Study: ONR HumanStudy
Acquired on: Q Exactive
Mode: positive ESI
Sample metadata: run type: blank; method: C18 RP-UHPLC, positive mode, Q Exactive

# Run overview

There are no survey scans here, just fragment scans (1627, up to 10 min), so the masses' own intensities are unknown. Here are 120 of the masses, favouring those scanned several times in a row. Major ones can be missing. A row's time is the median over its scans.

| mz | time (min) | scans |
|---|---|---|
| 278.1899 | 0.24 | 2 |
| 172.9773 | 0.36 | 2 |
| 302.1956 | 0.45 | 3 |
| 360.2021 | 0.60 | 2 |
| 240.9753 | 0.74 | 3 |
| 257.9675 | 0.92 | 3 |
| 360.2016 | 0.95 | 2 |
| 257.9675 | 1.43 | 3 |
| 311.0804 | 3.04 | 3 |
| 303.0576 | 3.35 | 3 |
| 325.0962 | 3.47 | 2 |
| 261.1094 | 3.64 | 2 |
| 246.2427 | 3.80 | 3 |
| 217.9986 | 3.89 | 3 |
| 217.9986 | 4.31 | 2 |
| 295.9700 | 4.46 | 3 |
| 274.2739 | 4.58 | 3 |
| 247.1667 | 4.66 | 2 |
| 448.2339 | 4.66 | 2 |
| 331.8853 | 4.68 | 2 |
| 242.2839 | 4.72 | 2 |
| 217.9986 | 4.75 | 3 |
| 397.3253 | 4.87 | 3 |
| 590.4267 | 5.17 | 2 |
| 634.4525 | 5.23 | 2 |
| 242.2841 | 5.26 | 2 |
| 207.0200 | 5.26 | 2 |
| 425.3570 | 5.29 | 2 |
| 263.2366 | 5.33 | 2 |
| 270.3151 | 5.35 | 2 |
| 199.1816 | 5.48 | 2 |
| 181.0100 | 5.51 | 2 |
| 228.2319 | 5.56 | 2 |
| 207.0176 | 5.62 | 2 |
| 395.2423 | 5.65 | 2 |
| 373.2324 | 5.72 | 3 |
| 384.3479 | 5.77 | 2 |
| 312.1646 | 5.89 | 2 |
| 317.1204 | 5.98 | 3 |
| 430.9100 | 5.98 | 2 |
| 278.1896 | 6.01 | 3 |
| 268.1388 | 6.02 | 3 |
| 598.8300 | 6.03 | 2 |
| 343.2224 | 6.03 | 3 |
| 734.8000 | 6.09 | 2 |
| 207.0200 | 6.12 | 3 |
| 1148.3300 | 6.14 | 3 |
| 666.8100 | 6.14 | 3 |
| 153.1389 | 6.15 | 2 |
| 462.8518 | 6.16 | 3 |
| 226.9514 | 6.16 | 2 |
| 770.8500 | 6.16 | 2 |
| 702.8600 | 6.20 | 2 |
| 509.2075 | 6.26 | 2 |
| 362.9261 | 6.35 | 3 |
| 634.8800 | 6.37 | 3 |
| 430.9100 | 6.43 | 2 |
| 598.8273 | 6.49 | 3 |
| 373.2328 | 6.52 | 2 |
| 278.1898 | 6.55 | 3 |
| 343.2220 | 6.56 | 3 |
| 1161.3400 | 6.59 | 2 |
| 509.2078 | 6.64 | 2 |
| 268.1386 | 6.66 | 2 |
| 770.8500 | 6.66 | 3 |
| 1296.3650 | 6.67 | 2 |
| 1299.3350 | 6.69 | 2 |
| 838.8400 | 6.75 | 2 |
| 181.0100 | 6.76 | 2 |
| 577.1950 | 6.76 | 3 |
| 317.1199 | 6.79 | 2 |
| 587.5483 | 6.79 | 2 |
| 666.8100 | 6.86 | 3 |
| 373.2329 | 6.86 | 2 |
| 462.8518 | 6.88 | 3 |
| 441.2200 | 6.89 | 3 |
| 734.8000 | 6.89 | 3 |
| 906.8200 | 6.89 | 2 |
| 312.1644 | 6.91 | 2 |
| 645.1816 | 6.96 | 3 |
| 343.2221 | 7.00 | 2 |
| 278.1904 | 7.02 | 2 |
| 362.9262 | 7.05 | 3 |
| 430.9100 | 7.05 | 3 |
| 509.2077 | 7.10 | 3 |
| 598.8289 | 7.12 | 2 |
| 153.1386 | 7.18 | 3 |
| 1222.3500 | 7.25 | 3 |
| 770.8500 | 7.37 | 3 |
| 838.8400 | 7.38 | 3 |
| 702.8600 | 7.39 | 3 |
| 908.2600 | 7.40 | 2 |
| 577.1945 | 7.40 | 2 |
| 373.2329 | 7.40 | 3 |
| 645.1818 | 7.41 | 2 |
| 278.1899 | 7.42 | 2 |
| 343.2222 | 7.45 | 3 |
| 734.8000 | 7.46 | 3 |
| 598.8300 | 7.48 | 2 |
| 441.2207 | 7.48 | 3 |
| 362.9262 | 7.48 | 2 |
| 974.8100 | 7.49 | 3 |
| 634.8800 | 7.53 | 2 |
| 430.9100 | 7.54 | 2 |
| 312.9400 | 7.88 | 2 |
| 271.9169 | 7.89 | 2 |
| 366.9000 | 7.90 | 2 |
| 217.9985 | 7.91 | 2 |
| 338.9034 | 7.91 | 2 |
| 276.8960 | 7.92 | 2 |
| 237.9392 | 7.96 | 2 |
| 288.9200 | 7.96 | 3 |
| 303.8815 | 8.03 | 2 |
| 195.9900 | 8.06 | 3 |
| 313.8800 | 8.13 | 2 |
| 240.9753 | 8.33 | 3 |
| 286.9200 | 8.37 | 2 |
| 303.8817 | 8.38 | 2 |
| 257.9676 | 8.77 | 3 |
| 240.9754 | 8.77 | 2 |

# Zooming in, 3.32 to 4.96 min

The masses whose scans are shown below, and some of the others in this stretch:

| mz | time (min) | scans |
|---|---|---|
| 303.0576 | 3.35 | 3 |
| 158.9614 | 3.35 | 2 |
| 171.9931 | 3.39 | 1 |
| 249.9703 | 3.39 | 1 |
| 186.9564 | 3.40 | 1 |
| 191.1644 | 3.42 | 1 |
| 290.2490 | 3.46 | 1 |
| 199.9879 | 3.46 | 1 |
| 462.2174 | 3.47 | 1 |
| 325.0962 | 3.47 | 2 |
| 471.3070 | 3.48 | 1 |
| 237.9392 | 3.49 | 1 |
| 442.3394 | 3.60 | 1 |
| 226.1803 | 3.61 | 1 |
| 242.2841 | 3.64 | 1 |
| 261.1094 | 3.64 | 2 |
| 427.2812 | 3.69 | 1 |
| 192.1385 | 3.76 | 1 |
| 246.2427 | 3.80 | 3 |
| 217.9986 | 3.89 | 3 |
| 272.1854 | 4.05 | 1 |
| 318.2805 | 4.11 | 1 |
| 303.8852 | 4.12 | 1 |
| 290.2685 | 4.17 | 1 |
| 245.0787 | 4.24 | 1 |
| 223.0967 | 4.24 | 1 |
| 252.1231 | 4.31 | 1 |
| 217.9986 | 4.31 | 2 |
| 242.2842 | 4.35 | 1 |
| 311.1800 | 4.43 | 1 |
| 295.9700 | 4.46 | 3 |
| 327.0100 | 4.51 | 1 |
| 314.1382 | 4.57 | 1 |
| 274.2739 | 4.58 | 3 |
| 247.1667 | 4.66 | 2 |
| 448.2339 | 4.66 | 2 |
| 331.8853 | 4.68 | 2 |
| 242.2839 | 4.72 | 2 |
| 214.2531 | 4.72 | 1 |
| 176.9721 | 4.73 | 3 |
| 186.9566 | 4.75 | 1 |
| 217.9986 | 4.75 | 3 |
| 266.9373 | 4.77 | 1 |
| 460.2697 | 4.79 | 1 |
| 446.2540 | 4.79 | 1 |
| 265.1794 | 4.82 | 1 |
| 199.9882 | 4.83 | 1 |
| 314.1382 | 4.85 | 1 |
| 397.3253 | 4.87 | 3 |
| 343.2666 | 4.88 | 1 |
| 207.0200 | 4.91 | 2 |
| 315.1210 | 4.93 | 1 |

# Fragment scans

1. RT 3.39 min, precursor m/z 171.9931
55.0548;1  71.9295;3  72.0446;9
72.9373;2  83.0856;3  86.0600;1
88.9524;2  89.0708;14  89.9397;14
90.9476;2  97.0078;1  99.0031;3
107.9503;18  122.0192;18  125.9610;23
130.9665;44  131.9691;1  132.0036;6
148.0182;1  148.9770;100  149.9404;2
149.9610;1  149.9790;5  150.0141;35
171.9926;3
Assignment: Reads as inorganic or metal-containing ion. (p = 0.80)

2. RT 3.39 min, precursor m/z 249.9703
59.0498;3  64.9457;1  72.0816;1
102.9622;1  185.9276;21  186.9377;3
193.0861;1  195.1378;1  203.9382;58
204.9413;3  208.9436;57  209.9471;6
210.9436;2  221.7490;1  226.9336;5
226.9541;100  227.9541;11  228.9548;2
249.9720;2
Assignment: Reads as inorganic or metal-containing ion. (p = 0.80)

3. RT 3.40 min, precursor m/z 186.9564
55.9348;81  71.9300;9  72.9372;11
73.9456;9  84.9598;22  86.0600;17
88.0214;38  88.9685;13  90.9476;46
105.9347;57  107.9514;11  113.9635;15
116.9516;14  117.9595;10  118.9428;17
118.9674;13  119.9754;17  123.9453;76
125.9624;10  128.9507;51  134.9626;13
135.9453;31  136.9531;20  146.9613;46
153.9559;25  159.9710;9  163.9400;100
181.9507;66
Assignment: Reads as inorganic or metal-containing ion. (p = 0.80)

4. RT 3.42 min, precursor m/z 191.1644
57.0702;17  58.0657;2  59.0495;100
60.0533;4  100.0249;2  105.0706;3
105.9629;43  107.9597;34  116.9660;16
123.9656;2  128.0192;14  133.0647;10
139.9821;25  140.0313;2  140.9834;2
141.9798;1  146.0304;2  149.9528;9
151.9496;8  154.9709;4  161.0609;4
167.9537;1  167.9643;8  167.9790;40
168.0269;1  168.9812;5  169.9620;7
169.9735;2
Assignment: Best ion formula, uncertain: C10H23O3+. Some main peaks are unassigned, so the spectrum may be mixed.

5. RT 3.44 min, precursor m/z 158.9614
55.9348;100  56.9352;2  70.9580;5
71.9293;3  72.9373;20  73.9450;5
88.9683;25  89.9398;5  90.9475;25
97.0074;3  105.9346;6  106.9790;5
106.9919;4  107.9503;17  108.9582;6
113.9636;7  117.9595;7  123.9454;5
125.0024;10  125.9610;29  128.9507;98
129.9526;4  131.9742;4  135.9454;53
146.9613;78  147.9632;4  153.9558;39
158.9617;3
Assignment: Reads as salt cluster ion. (p = 0.80)

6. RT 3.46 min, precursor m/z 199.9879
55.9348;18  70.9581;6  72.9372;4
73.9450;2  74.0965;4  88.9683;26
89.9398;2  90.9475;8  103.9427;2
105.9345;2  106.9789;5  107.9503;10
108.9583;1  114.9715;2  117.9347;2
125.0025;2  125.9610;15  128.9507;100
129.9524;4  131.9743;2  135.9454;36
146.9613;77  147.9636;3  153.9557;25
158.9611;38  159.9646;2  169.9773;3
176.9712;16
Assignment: Reads as inorganic or metal-containing ion. (p = 0.80)

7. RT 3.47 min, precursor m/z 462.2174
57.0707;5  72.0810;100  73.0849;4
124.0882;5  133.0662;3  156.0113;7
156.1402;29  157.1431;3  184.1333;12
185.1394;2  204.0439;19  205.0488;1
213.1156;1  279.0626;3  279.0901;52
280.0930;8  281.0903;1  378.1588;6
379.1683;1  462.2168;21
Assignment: Best ion formula, uncertain: C22H32N5O4S+. (p = 0.69).
Annotated peaks: 57.0707 C4H9+; 72.0810 C4H10N+; 156.0113 C6H6NO2S+; 184.1333 C10H18NO2+; 279.0901 C12H15N4O2S+ (C10H17NO2 lost); 378.1588 C17H24N5O3S+ (C5H8O lost); 462.2168 precursor

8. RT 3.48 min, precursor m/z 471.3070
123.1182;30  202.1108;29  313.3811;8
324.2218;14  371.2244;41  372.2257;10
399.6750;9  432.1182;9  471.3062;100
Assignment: Best ion formula, uncertain: C24H43N2O7+. A better scan would help confirm this. (p = 0.76).
Annotated peaks: 123.1182 C9H15+; 371.2244 C23H31O4+; 471.3062 precursor

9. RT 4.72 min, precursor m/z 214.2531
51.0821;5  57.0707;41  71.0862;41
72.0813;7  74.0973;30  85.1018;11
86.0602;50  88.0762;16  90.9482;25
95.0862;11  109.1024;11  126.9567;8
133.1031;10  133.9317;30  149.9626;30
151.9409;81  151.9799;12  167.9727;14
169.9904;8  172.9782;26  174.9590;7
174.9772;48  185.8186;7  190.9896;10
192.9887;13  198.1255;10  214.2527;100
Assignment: Ion formula C14H32N+; adduct and structure open. Some main peaks are unassigned, so the spectrum may be mixed.

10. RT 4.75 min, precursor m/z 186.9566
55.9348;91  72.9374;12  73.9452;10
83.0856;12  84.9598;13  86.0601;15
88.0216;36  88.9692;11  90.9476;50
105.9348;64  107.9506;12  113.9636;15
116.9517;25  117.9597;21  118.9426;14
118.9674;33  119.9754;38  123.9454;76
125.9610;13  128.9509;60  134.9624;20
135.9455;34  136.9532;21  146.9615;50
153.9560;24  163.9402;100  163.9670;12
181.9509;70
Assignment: Reads as inorganic or metal-containing ion. (p = 0.80)

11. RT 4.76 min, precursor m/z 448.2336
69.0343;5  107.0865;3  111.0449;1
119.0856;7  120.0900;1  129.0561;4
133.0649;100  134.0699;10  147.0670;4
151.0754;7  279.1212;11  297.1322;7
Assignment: Likely formula C24H30O7 ([M+NH4]+, ion C24H34NO7+). (p = 0.89).
Annotated peaks: 69.0343 C4H5O+; 119.0856 C9H11+; 133.0649 C9H9O+; 151.0754 C9H11O2+; 279.1212 C15H19O5+ (C9H15NO2 lost); 297.1322 C15H21O6+ (C9H13NO lost)

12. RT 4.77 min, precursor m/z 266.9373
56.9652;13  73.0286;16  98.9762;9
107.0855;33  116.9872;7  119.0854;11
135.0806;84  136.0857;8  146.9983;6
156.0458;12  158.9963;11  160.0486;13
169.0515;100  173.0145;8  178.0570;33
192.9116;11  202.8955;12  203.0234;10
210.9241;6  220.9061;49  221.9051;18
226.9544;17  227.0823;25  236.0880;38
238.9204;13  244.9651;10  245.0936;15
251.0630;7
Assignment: Reads as inorganic or metal-containing ion. A better scan would help confirm this. (p = 0.78)

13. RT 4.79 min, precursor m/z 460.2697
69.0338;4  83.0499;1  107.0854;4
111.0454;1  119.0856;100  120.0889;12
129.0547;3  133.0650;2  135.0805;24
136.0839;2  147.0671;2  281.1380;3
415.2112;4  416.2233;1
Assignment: Best ion formula, uncertain: C26H38NO6+. A better scan would help confirm this. (p = 0.79).
Annotated peaks: 119.0856 C9H11+; 135.0805 C9H11O+; 415.2112 C24H31O6+ (C2H7N lost)

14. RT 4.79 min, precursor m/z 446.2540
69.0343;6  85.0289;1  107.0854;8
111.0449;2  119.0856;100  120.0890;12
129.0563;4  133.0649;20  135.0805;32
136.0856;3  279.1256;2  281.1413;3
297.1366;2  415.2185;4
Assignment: Likely formula C25H32O6 ([M+NH4]+, ion C25H36NO6+). (p = 0.89).
Annotated peaks: 69.0343 C4H5O+; 107.0854 C8H11+; 119.0856 C9H11+; 133.0649 C9H9O+; 135.0805 C9H11O+
Structure candidates for C25H32O6 [M+NH4]+, most likely first: Cc1ccc(C2OC(C(O)CO)C3OC(c4ccc(C)c(C)c4)OC(C)C3O2)cc1C, p=0.13; Cc1ccc(C2OC3COC(c4ccc(C(C)C)cc4)OC3C(C(O)CO)O2)cc1C, p=0.09; Cc1ccc(C2OCC3OC(c4ccc(C(C)C)cc4)OC(C(O)CO)C3O2)cc1C, p=0.05; not listed, p=0.73

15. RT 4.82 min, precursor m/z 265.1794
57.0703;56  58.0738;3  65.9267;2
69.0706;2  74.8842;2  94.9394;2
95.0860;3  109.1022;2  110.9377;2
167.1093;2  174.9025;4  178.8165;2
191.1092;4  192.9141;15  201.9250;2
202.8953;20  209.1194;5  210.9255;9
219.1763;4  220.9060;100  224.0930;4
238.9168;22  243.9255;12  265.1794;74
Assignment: Best ion formula, uncertain: C12H21N6O+. This ion alone may not settle the call. Some main peaks are unassigned, so the spectrum may be mixed.

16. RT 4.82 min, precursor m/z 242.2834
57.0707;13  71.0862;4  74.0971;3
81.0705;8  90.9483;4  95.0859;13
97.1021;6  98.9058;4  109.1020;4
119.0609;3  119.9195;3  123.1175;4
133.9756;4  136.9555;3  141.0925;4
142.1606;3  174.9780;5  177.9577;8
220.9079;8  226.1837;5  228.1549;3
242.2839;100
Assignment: Ion formula C16H36N+; adduct and structure open.

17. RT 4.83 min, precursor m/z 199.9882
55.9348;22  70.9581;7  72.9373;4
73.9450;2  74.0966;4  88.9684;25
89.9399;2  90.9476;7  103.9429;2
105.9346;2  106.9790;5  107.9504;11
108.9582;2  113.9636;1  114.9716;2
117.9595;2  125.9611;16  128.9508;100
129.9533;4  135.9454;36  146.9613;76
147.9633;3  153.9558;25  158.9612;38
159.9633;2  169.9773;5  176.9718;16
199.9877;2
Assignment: Reads as inorganic or metal-containing ion. (p = 0.80)

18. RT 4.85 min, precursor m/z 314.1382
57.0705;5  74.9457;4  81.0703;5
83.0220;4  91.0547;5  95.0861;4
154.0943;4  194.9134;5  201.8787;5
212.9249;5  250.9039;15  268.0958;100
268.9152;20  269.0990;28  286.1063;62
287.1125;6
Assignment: [M+H]+ of C18H19NO4; probably Coumarin 314, CCOC(=O)c1cc2cc3c4c(c2oc1=O)CCCN4CCC3 or a near isomer. (p = 0.77).
Annotated peaks: 57.0705 C4H9+; 81.0703 C6H9+; 91.0547 C7H7+; 95.0861 C7H11+; 268.0958 C16H14NO3+ (C2H6O lost); 286.1063 C16H16NO4+ (C2H4 lost)
Structure candidates for C18H19NO4 [M+H]+, most likely first: Coumarin 314, CCOC(=O)c1cc2cc3c4c(c2oc1=O)CCCN4CCC3, p=0.43; not listed, p=0.57

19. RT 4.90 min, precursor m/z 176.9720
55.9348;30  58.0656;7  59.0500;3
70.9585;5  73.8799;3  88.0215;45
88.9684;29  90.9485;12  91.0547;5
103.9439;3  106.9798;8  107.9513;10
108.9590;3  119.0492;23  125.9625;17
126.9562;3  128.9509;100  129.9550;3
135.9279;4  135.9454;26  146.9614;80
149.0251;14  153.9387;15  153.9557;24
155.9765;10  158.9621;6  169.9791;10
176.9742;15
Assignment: Reads as inorganic or metal-containing ion. (p = 0.80)

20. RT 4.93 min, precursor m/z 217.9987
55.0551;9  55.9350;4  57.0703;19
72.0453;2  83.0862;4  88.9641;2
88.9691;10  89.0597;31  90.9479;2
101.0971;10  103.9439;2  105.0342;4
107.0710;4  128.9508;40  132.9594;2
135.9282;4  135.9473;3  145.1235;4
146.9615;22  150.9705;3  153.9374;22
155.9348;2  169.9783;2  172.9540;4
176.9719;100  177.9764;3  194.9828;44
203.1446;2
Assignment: Reads as inorganic or metal-containing ion. (p = 0.80)

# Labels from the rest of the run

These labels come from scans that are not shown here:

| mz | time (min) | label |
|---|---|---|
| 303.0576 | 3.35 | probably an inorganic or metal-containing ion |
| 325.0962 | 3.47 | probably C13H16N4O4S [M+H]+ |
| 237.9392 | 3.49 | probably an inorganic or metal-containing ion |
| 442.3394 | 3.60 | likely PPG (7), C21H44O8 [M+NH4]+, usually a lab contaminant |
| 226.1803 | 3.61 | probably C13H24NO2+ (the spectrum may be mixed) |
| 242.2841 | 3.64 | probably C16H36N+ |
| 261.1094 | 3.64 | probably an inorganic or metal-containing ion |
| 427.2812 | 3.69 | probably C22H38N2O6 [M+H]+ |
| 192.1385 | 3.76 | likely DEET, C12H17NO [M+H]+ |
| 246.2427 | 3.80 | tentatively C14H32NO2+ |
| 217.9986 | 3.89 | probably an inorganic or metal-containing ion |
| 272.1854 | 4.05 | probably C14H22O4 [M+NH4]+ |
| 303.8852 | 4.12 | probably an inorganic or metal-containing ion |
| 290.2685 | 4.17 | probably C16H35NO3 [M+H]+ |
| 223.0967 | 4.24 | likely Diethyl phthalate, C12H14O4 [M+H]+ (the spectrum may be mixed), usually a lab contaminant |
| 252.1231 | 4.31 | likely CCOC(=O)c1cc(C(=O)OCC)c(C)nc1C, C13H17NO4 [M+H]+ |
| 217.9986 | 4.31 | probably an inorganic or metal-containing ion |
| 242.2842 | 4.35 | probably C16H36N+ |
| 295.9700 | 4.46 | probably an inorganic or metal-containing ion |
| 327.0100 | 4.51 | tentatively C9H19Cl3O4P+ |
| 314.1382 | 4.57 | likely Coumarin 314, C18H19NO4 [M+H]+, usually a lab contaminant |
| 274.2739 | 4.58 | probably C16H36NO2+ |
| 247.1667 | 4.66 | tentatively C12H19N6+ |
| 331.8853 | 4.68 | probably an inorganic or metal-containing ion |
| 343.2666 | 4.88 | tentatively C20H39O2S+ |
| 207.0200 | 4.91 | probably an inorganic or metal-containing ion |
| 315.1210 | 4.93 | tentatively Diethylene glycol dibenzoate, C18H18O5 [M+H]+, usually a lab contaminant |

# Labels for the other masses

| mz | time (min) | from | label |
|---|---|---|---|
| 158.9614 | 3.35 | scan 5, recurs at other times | probably a salt cluster ion (perhaps background, or a peak's tail) |
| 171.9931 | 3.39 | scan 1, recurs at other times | probably an inorganic or metal-containing ion (perhaps background, or a peak's tail) |
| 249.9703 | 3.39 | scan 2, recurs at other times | probably an inorganic or metal-containing ion (perhaps background, or a peak's tail) |
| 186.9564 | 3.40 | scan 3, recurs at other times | probably an inorganic or metal-containing ion (perhaps background, or a peak's tail) |
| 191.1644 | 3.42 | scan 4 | tentatively C10H23O3+ (the spectrum may be mixed) |
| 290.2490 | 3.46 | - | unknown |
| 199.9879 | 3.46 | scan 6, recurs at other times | probably an inorganic or metal-containing ion (perhaps background, or a peak's tail) |
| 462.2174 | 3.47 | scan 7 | tentatively C22H32N5O4S+ |
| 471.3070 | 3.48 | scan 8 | tentatively C24H43N2O7+ |
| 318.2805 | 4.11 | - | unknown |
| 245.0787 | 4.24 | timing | probably [M+Na]+ of the molecule that gives 223.0967 (likely Diethyl phthalate), usually a lab contaminant |
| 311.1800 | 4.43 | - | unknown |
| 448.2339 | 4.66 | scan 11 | probably C24H30O7 [M+NH4]+ |
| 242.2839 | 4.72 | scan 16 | probably C16H36N+ |
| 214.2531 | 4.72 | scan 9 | probably C14H32N+ (the spectrum may be mixed) |
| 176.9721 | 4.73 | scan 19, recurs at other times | probably an inorganic or metal-containing ion (perhaps background, or a peak's tail) |
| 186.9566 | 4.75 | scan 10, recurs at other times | probably an inorganic or metal-containing ion (perhaps background, or a peak's tail) |
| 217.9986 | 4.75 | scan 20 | probably an inorganic or metal-containing ion |
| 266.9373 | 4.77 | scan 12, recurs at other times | probably an inorganic or metal-containing ion (perhaps background, or a peak's tail) |
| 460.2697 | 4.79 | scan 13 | tentatively C26H38NO6+ |
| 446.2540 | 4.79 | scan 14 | probably C25H32O6 [M+NH4]+ |
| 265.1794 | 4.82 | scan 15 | tentatively C12H21N6O+ (the spectrum may be mixed) |
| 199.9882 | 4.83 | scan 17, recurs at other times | probably an inorganic or metal-containing ion (perhaps background, or a peak's tail) |
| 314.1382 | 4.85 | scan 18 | likely Coumarin 314 or an isomer, C18H19NO4 [M+H]+, usually a lab contaminant |
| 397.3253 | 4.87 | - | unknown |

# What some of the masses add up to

- At 4.24 min, 2 masses probably come from one molecule, likely Diethyl phthalate (C12H14O4), usually a lab contaminant: 223.0967 [M+H]+ and 245.0787 [M+Na]+.